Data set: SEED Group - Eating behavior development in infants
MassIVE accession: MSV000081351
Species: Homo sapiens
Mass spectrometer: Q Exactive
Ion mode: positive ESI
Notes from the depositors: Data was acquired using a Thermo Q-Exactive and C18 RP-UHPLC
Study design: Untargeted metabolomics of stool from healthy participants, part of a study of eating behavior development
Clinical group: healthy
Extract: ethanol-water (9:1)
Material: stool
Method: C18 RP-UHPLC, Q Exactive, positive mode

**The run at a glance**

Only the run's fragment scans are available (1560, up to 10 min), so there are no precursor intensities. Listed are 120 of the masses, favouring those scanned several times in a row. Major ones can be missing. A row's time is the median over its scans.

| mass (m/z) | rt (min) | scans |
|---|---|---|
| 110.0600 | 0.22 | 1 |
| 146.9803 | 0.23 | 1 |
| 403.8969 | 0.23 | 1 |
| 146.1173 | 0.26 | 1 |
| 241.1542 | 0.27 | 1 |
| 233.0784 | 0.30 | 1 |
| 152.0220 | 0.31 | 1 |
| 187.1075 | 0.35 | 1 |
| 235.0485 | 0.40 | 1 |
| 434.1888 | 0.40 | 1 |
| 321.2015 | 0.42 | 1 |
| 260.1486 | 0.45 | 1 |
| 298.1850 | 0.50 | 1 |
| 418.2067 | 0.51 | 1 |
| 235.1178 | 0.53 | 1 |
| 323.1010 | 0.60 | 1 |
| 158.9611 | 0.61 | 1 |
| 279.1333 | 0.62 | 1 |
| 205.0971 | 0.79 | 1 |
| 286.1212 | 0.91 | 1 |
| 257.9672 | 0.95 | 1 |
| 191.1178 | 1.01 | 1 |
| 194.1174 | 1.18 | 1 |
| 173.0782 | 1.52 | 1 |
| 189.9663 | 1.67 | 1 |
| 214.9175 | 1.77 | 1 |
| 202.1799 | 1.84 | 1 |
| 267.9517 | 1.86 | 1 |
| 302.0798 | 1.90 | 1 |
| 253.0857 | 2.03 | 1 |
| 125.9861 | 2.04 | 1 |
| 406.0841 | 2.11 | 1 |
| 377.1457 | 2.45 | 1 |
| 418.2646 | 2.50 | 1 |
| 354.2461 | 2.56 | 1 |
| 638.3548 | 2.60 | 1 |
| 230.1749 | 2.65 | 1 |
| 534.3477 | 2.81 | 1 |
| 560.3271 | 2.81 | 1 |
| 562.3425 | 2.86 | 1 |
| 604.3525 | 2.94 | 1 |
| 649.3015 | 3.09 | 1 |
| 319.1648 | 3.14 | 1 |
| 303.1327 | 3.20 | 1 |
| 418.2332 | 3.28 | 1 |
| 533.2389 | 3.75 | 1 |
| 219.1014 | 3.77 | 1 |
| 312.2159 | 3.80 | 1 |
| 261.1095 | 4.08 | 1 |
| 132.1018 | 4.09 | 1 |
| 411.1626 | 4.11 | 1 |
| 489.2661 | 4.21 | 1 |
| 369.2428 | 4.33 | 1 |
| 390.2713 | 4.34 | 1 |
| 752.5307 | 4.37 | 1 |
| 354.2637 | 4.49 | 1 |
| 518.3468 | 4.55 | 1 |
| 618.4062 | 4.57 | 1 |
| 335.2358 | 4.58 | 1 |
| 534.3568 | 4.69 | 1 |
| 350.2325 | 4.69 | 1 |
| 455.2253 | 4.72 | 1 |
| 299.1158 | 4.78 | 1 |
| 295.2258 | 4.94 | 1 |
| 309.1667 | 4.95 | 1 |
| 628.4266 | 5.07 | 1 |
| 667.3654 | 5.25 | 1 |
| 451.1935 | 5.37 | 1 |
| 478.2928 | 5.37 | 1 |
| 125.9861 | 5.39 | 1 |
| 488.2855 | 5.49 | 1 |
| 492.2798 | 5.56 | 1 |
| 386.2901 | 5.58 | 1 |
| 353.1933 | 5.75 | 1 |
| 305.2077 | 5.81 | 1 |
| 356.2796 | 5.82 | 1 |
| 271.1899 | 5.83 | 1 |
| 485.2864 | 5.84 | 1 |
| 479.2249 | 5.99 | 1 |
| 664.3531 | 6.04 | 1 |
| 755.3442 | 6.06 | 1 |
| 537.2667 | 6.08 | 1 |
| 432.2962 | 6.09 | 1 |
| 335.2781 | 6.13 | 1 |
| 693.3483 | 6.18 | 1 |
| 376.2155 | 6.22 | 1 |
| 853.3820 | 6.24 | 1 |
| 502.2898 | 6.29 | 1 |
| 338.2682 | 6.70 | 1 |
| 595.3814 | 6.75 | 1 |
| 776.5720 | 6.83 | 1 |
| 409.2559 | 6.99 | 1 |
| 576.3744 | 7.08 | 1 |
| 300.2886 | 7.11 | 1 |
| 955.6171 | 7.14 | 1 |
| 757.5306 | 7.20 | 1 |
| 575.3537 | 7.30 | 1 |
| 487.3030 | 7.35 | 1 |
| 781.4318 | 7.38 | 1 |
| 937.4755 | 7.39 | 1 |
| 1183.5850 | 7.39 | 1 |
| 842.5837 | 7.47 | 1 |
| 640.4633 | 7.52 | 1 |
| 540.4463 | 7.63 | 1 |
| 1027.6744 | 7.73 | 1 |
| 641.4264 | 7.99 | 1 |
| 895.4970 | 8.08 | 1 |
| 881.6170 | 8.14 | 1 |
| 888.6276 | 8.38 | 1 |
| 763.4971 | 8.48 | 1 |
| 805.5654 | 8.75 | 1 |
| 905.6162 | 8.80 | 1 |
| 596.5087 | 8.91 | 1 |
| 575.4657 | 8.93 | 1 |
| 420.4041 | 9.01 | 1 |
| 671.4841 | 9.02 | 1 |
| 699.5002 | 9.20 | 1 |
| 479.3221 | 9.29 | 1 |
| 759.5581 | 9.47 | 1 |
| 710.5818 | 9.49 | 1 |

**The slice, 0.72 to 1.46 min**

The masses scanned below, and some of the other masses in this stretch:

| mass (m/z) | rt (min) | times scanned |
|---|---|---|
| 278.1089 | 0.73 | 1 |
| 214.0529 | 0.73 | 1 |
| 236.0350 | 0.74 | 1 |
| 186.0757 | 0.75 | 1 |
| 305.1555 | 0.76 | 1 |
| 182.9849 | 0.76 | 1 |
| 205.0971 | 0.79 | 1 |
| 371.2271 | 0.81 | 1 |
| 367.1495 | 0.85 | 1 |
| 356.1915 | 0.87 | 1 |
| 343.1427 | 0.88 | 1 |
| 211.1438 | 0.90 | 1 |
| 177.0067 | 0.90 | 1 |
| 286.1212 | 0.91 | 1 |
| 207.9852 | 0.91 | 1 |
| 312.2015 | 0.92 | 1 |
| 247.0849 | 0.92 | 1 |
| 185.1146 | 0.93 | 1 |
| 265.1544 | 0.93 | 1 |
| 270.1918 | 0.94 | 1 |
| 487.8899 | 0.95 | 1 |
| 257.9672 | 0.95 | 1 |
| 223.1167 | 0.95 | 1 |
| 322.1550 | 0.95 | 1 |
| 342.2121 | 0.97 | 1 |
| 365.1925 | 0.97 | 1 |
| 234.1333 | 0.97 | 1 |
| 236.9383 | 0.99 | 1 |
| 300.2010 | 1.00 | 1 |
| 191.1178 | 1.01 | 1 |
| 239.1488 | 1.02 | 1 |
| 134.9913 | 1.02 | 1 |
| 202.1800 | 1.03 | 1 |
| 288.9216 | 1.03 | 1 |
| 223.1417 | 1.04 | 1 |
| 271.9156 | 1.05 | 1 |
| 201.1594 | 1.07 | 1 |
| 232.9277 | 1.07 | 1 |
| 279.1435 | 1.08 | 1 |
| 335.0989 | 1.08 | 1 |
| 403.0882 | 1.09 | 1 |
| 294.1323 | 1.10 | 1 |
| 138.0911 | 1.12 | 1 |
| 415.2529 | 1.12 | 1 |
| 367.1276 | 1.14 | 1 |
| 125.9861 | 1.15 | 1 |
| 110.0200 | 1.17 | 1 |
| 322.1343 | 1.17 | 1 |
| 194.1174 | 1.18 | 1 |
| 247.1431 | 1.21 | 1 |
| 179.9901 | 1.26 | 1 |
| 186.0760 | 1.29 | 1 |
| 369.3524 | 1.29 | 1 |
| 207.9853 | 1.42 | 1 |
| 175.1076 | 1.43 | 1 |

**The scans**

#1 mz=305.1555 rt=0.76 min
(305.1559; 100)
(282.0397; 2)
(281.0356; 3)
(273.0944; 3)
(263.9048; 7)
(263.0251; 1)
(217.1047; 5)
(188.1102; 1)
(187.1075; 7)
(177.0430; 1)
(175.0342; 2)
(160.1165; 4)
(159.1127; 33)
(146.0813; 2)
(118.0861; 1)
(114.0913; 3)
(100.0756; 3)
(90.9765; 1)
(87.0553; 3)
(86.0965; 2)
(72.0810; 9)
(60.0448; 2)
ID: The ion is C12H26NaO7+. This ion alone may not settle the call.

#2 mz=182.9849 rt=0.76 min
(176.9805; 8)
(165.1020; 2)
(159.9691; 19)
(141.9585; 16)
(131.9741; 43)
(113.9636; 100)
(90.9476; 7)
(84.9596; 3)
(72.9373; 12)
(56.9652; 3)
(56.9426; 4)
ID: Likely inorganic or metal-containing ion.

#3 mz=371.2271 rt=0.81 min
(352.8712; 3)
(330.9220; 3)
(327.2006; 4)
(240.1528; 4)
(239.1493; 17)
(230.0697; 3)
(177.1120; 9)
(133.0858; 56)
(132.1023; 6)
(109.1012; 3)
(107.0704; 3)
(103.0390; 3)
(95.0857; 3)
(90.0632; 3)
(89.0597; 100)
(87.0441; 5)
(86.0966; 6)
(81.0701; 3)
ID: [M+H]+ of C16H34O9, probably Octaethylene glycol, OCCOCCOCCOCCOCCOCCOCCOCCO. Class: Organooxygen compounds.
Assigned peaks:
- 87.0441 C4H7O2+
- 89.0597 C4H9O2+
- 177.1120 C8H17O4+
- 239.1493 C10H23O6+
Chance of each structure for C16H34O9 [M+H]+:
- Octaethylene glycol, OCCOCCOCCOCCOCCOCCOCCOCCO: 0.89
- none of these: 0.11

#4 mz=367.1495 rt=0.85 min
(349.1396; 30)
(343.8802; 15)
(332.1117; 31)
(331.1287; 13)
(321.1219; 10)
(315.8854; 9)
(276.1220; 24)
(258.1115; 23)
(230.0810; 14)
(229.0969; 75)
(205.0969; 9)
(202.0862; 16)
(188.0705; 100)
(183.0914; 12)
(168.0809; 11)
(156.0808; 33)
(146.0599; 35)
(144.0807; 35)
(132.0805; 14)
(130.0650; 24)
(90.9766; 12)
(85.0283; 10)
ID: Tentative: 1-beta-D-Glucopyranosyl-L-tryptophan (C17H22N2O7, [M+H]+), NC(Cc1cn(C2OC(CO)C(O)C(O)C2O)c2ccccc12)C(=O)O, or a close isomer. Belongs to Nucleoside and nucleotide analogues.
Assigned peaks:
- 85.0283 C4H5O2+
- 130.0650 C9H8N+
- 132.0805 C9H10N+
- 144.0807 C10H10N+
- 146.0599 C9H8NO+
- 156.0808 C11H10N+
- 168.0809 C12H10N+
- 183.0914 C12H11N2+
- 188.0705 C11H10NO2+
- 202.0862 C12H12NO2+
- 229.0969 C13H13N2O2+
- 230.0810 C13H12NO3+
- 258.1115 C15H16NO3+
- 276.1220 C15H18NO4+ (C2H5NO3 lost)
- 332.1117 C17H18NO6+ (H2O + NH3 lost)

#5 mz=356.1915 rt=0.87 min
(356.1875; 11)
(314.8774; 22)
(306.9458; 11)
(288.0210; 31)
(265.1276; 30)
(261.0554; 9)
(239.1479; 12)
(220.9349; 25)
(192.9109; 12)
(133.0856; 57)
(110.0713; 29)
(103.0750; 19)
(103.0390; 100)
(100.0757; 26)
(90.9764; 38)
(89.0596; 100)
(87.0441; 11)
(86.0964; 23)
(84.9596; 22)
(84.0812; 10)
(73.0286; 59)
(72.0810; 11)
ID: C15H26N5O5+; most likely C15H25N5O5 as [M+H]+. No structure assigned. A better scan would help confirm this.
Assigned peaks:
- 72.0810 C4H10N+
- 73.0286 C3H5O2+
- 84.0812 C5H10N+
- 86.0964 C5H12N+
- 87.0441 C4H7O2+
- 89.0596 C4H9O2+
- 100.0757 C5H10NO+
- 103.0390 C4H7O3+
- 103.0750 C5H11O2+
- 110.0713 C5H8N3+
Chance of each structure for C15H25N5O5 [M+H]+:
- CC(C)CC(N)C(=O)NC(Cc1cnc[nH]1)C(=O)NC(CO)C(=O)O: 0.06
- CCC(C)C(NC(=O)C(N)Cc1cnc[nH]1)C(=O)NC(CO)C(=O)O: 0.04
- none of these: 0.90

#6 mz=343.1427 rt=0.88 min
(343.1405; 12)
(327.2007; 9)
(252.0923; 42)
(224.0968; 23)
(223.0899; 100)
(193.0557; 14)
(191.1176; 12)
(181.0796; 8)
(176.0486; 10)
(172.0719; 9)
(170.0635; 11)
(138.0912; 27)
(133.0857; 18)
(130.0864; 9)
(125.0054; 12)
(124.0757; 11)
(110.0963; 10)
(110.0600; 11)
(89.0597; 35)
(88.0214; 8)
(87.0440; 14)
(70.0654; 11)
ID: Fragments with one fitting formula: 130.0864 C6H12NO2+, 124.0757 C7H10NO+, 110.0963 C7H12N+, 110.0600 C6H8NO+, 89.0597 C4H9O2+, 87.0440 C4H7O2+, 70.0654 C4H8N+. Commonly read as 89.0597 (polyethylene glycol unit), though other structures fit. Formula candidates: C14H23N4O4S+, score 0.11. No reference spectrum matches.

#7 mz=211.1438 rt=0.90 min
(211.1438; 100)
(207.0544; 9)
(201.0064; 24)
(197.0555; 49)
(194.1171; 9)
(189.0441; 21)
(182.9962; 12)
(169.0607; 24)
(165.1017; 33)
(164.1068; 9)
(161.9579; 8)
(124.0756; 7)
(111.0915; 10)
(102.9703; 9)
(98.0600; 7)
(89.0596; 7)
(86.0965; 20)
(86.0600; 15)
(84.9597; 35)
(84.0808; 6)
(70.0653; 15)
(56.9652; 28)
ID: Ion formula probably C11H19N2O2+.

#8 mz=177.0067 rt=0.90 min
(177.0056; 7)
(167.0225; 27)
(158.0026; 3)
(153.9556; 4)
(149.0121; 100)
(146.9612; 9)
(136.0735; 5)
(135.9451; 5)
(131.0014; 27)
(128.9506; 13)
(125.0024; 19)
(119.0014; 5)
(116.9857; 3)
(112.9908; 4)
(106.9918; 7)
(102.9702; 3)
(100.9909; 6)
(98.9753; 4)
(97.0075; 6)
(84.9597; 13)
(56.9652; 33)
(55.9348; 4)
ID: Likely metal adduct ion.

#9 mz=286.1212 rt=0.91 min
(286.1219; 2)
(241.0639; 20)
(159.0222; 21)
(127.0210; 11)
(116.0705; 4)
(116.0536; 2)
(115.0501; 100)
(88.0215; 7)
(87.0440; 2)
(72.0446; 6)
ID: Ion formula probably C12H20N3O3S+.
Assigned peaks:
- 72.0446 C3H6NO+
- 88.0215 C3H6NS+
- 115.0501 C4H7N2O2+
- 127.0210 C6H7OS+
- 159.0222 C5H7N2O2S+
- 241.0639 C10H13N2O3S+ (C2H7N lost)
- 286.1219 C12H20N3O3S+ (precursor)

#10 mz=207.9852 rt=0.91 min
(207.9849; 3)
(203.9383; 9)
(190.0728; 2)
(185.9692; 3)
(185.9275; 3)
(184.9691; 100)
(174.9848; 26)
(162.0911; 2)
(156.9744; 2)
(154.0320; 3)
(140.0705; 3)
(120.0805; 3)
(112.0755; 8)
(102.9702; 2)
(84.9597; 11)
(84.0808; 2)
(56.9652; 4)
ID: Likely calcium adduct ion: CaC6H6N3OS+.

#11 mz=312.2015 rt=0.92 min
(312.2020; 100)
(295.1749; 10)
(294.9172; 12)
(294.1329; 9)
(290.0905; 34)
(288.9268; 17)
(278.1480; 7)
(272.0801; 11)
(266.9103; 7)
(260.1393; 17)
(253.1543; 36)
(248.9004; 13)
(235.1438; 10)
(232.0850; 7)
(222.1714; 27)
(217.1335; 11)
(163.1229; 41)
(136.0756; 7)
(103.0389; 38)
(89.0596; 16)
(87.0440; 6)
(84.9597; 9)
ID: Ion formula probably C13H30NO7+. This ion alone may not settle the call.

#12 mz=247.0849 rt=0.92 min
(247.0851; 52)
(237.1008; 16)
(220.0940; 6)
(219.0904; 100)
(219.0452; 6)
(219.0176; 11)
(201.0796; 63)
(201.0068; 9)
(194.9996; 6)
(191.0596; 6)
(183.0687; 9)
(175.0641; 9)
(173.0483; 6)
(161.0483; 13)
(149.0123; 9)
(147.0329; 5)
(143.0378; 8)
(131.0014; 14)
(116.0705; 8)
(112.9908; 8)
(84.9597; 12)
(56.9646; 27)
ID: Likely calcium adduct ion: CaC9H19O5+.

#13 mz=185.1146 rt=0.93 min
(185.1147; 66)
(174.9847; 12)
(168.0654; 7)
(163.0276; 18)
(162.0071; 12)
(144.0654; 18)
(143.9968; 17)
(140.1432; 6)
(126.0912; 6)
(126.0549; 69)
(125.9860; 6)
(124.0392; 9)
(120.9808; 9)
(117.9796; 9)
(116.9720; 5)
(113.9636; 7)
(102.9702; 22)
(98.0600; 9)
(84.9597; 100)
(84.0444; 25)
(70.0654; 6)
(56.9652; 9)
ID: The ion is C8H18NaO3+. This ion alone may not settle the call. Much of the strong signal is not assigned to this ion.

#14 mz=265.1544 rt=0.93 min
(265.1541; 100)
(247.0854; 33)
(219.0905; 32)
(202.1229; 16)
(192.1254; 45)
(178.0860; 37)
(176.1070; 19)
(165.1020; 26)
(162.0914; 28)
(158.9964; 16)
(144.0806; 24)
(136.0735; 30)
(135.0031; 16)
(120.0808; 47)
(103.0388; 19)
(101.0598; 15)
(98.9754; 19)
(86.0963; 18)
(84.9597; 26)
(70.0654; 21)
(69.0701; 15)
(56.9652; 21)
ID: C14H21N2O3+; most likely C14H20N2O3 as [M+H]+. No structure assigned.
Assigned peaks:
- 69.0701 C5H9+
- 70.0654 C4H8N+
- 86.0963 C5H12N+
- 101.0598 C5H9O2+
- 103.0388 C4H7O3+
- 120.0808 C8H10N+
- 144.0806 C10H10N+
- 162.0914 C10H12NO+
- 165.1020 C9H13N2O+
- 176.1070 C11H14NO+ (C3H7NO2 lost)
- 178.0860 C10H12NO2+ (C4H9NO lost)
- 192.1254 C11H16N2O+•
- 202.1229 C13H16NO+ (CH5NO2 lost)
- 265.1541 C14H21N2O3+ (precursor)

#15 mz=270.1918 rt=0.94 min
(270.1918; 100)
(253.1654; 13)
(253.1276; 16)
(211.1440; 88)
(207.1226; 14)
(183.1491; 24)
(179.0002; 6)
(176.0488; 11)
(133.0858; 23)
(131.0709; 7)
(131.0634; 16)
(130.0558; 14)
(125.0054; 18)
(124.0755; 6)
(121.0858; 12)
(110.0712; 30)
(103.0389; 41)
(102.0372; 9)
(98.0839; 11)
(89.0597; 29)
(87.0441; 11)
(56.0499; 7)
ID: Ion formula probably C12H24N5O2+.
Assigned peaks:
- 56.0499 C3H6N+
- 87.0441 C4H7O2+
- 110.0712 C5H8N3+
- 124.0755 C7H10NO+
- 183.1491 C10H19N2O+ (C2H5N3O lost)
- 211.1440 C11H19N2O2+ (CH5N3 lost)
- 253.1654 C12H21N4O2+ (NH3 lost)
- 270.1918 C12H24N5O2+ (precursor)
Chance of each structure for C12H23N5O2 [M+H]+:
- cyclo(L-Leu-Arg), CC(C)CC1NC(=O)C(CCCNC(=N)N)NC1=O: 0.30
- CCC(C)C1NC(=O)C(CCCNC(=N)N)NC1=O (in silico): 0.05
- none of these: 0.65

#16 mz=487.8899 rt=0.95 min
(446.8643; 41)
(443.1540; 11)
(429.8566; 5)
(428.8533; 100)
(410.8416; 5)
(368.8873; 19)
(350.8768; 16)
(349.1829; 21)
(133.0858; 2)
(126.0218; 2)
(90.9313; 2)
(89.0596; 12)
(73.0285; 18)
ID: Likely inorganic or metal-containing ion.

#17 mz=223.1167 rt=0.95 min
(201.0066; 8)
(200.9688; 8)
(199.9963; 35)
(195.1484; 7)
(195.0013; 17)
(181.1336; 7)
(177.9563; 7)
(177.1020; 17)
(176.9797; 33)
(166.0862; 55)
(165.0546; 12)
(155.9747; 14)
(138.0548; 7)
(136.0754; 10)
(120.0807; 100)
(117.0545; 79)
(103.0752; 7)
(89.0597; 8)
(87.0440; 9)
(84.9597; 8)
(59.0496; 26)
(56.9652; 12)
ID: Fragments with one fitting formula: 117.0545 C5H9O3+, 103.0752 C5H11O2+, 89.0597 C4H9O2+, 87.0440 C4H7O2+, 59.0496 C3H7O+. No confident formula. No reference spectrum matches.

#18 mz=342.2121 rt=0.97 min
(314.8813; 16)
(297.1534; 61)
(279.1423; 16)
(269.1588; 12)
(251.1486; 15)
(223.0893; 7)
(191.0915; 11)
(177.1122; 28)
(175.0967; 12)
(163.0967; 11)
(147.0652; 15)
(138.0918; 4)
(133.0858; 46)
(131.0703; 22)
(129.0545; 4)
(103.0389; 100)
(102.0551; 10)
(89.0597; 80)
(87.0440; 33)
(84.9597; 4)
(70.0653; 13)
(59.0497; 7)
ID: [M+NH4]+ of C14H28O8; a weak lead is CCOC(=O)COCCOCCOCCOCCOCCO or something close to it.
Assigned peaks:
- 59.0497 C3H7O+
- 87.0440 C4H7O2+
- 89.0597 C4H9O2+
- 103.0389 C4H7O3+
- 129.0545 C6H9O3+
- 131.0703 C6H11O3+
- 147.0652 C6H11O4+
- 163.0967 C7H15O4+
- 175.0967 C8H15O4+
- 177.1122 C8H17O4+
- 251.1486 C11H23O6+ (C3H9NO2 lost)
- 269.1588 C11H25O7+ (C3H7NO lost)
- 279.1423 C12H23O7+
- 297.1534 C12H25O8+ (C2H7N lost)
Chance of each structure for C14H28O8 [M+NH4]+:
- CCOC(=O)COCCOCCOCCOCCOCCO: 0.42
- none of these: 0.58

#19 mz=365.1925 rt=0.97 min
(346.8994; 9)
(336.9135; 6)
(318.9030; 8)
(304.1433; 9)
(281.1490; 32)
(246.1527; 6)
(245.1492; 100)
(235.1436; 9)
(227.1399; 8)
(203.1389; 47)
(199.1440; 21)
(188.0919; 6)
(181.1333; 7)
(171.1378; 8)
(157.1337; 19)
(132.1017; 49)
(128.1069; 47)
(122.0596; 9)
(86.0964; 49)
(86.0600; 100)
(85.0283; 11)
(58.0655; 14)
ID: C15H29N2O8+; most likely C15H28N2O8 as [M+H]+. No structure assigned. Class: Carboxylic acids and derivatives.
Assigned peaks:
- 58.0655 C3H8N+
- 85.0283 C4H5O2+
- 86.0600 C4H8NO+
- 86.0964 C5H12N+
- 122.0596 C7H8NO+
- 128.1069 C7H14NO+
- 132.1017 C6H14NO2+
- 157.1337 C8H17N2O+
- 171.1378 C10H19O2+
- 181.1333 C10H17N2O+
- 188.0919 C8H14NO4+
- 199.1440 C10H19N2O2+
- 203.1389 C9H19N2O3+
- 227.1399 C11H19N2O3+
- 235.1436 C13H19N2O2+
- 245.1492 C11H21N2O4+
- 281.1490 C14H21N2O4+

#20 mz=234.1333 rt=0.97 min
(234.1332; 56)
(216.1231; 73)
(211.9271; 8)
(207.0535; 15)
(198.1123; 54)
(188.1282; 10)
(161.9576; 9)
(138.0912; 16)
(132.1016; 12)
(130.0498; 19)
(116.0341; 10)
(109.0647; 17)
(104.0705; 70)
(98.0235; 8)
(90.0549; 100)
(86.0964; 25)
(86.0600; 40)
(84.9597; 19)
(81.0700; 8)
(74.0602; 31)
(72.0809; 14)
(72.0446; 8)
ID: [M+H]+ of C10H19NO5; a weak lead is Hopantenic acid, CC(C)(CO)C(O)C(=O)NCCCC(=O)O or something close to it.
Assigned peaks:
- 72.0446 C3H6NO+
- 72.0809 C4H10N+
- 74.0602 C3H8NO+
- 81.0700 C6H9+
- 86.0600 C4H8NO+
- 86.0964 C5H12N+
- 90.0549 C3H8NO2+
- 98.0235 C4H4NO2+
- 104.0705 C4H10NO2+
- 109.0647 C7H9O+
- 116.0341 C4H6NO3+
- 130.0498 C5H8NO3+
- 132.1016 C6H14NO2+
- 138.0912 C8H12NO+
- 188.1282 C9H18NO3+ (CH2O2 lost)
- 198.1123 C10H16NO3+ (2 H2O lost)
- 216.1231 C10H18NO4+ (H2O lost)
- 234.1332 C10H20NO5+ (precursor)
Chance of each structure for C10H19NO5 [M+H]+:
- Hopantenic acid, CC(C)(CO)C(O)C(=O)NCCCC(=O)O: 0.33
- CC(CNC(=O)C(O)C(C)(C)CO)C(=O)O: 0.29
- CC(CC(=O)O)NC(=O)C(O)C(C)(C)CO: 0.03
- none of these: 0.35

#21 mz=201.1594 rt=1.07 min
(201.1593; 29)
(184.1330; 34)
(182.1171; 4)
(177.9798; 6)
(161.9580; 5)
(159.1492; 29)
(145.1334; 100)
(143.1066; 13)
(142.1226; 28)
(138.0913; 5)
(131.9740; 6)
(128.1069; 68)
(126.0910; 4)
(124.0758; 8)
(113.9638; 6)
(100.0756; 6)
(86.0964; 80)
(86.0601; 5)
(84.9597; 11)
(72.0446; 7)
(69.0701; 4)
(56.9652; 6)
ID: The ion is C10H21N2O2+. Class: Carboxylic acids and derivatives.
Assigned peaks:
- 69.0701 C5H9+
- 72.0446 C3H6NO+
- 86.0601 C4H8NO+
- 86.0964 C5H12N+
- 100.0756 C5H10NO+
- 124.0758 C7H10NO+
- 126.0910 C7H12NO+ (C3H9NO lost)
- 128.1069 C7H14NO+ (C3H7NO lost)
- 138.0913 C8H12NO+
- 142.1226 C8H16NO+ (C2H5NO lost)
- 143.1066 C8H15O2+ (C2H6N2 lost)
- 145.1334 C7H17N2O+ (C3H4O lost)
- 159.1492 C8H19N2O+ (C2H2O lost)
- 184.1330 C10H18NO2+ (NH3 lost)
- 201.1593 C10H21N2O2+ (precursor)

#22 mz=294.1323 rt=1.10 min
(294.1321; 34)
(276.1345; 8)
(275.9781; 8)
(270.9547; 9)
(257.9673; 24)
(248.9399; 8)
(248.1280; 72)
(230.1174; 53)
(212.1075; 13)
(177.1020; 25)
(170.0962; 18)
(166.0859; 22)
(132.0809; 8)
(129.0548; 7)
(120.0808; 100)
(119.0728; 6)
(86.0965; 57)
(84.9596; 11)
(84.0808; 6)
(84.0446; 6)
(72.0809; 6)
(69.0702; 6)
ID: C15H20NO5+; most likely C15H19NO5 as [M+H]+. No structure assigned. Class: Carboxylic acids and derivatives.
Assigned peaks:
- 69.0702 C5H9+
- 72.0809 C4H10N+
- 84.0446 C4H6NO+
- 84.0808 C5H10N+
- 86.0965 C5H12N+
- 120.0808 C8H10N+
- 129.0548 C6H9O3+
- 132.0809 C9H10N+
- 166.0859 C9H12NO2+
- 170.0962 C12H12N+
- 212.1075 C14H14NO+
- 230.1174 C14H16NO2+ (CH2O2 + H2O lost)
- 248.1280 C14H18NO3+ (CH2O2 lost)
- 294.1321 C15H20NO5+ (precursor)
Chance of each structure for C15H19NO5 [M+H]+:
- 6-[(1-carboxy-2-phenylethyl)amino]-6-oxohexanoic acid, O=C(O)CCCCC(=O)NC(Cc1ccccc1)C(=O)O (in silico): 0.09
- CC(=O)C(CCC(=O)O)NC(Cc1ccccc1)C(=O)O (in silico): 0.04
- none of these: 0.87

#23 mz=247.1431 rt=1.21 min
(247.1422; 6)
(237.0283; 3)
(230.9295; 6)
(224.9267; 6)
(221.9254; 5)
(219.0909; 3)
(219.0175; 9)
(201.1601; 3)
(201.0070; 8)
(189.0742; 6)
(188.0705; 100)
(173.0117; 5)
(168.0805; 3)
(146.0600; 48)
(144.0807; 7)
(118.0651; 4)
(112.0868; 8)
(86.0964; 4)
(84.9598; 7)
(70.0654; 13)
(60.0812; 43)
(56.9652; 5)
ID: C14H18N2O2, [M+H]+: Hypaphorine or an isomer (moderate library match). C[N+](C)(C)C(Cc1c[nH]c2ccccc12)C(=O)[O-]. Compound class: Carboxylic acids and derivatives.
Assigned peaks:
- 60.0812 C3H10N+
- 118.0651 C8H8N+
- 144.0807 C10H10N+
- 146.0600 C9H8NO+
- 188.0705 C11H10NO2+ (C3H9N lost)
- 247.1422 C14H19N2O2+ (precursor)

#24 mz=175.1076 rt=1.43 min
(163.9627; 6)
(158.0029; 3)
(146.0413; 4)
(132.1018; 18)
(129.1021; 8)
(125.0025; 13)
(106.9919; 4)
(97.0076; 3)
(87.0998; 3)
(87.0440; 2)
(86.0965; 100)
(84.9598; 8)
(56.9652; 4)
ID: Ion formula probably C7H15N2O3+. This ion alone may not settle the call.
Assigned peaks:
- 86.0965 C5H12N+ (C2H3NO3 lost)
- 129.1021 C6H13N2O+ (CH2O2 lost)
- 132.1018 C6H14NO2+ (HNCO lost)

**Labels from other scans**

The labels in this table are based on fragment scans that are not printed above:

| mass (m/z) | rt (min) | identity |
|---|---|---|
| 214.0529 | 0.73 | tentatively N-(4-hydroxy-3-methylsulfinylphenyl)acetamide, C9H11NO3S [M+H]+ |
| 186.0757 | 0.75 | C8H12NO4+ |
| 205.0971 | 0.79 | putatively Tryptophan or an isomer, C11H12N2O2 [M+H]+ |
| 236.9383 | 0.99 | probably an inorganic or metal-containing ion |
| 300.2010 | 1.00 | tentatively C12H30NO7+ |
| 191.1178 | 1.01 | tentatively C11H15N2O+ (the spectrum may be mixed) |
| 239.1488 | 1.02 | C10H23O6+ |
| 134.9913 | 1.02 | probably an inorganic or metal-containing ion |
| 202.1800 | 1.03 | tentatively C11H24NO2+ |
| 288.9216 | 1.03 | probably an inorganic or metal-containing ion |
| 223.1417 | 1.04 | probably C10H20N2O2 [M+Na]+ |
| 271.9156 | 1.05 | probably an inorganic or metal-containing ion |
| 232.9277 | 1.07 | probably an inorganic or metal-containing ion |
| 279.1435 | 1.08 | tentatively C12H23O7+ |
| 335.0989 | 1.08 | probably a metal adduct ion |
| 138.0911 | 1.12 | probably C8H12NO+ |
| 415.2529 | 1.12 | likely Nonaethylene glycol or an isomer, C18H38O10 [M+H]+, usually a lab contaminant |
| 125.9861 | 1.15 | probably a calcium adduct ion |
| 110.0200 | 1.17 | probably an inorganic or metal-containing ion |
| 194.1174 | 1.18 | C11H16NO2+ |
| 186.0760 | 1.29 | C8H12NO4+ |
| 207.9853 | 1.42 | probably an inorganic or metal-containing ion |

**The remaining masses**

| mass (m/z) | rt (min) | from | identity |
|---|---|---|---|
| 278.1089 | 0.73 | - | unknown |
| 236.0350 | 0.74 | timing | probably [M+Na]+ of the molecule that gives 214.0529 (C9H11NO3S) |
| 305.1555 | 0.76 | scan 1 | probably C12H26NaO7+ |
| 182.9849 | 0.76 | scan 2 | probably an inorganic or metal-containing ion |
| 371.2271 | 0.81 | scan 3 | likely Octaethylene glycol, C16H34O9 [M+H]+, usually a lab contaminant |
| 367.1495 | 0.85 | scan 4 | tentatively 1-beta-D-Glucopyranosyl-L-tryptophan or an isomer, C17H22N2O7 [M+H]+ |
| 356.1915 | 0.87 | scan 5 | probably C15H25N5O5 [M+H]+ |
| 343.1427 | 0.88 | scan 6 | unknown |
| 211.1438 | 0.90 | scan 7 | tentatively C11H19N2O2+ |
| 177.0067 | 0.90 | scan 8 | probably a metal adduct ion |
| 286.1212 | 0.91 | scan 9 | tentatively C12H20N3O3S+ |
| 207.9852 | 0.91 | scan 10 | probably a calcium adduct ion |
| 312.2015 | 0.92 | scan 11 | tentatively C13H30NO7+ |
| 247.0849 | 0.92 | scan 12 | probably a calcium adduct ion |
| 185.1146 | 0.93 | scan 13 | probably C8H18NaO3+ (the spectrum may be mixed) |
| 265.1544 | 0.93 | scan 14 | probably C14H20N2O3 [M+H]+ |
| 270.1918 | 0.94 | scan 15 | tentatively C12H24N5O2+ |
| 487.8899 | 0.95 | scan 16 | probably an inorganic or metal-containing ion |
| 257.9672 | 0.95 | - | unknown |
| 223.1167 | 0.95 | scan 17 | unknown |
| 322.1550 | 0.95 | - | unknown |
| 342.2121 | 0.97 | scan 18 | tentatively CCOC(=O)COCCOCCOCCOCCOCCO or an isomer, C14H28O8 [M+NH4]+, usually a lab contaminant |
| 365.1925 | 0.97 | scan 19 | probably C15H28N2O8 [M+H]+ |
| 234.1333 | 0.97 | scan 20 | tentatively Hopantenic acid or an isomer, C10H19NO5 [M+H]+ |
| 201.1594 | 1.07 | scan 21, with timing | probably [M+H]+ of the molecule that gives 223.1417 (C10H20N2O2) |
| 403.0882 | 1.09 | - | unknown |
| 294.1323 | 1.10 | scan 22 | probably C15H19NO5 [M+H]+ |
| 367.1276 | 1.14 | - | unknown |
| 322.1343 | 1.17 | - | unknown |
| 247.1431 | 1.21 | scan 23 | tentatively Hypaphorine or an isomer, C14H18N2O2 [M+H]+ |
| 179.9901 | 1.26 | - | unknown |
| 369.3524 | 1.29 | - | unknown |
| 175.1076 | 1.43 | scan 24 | tentatively C7H15N2O3+ |

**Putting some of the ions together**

- At 0.73 min, 2 masses probably come from one molecule, tentatively N-(4-hydroxy-3-methylsulfinylphenyl)acetamide (C9H11NO3S): 214.0529 [M+H]+ and 236.0350 [M+Na]+.
- At 1.04 min, 2 masses probably come from one molecule, C10H20N2O2: 223.1417 [M+Na]+ and 201.1594 [M+H]+.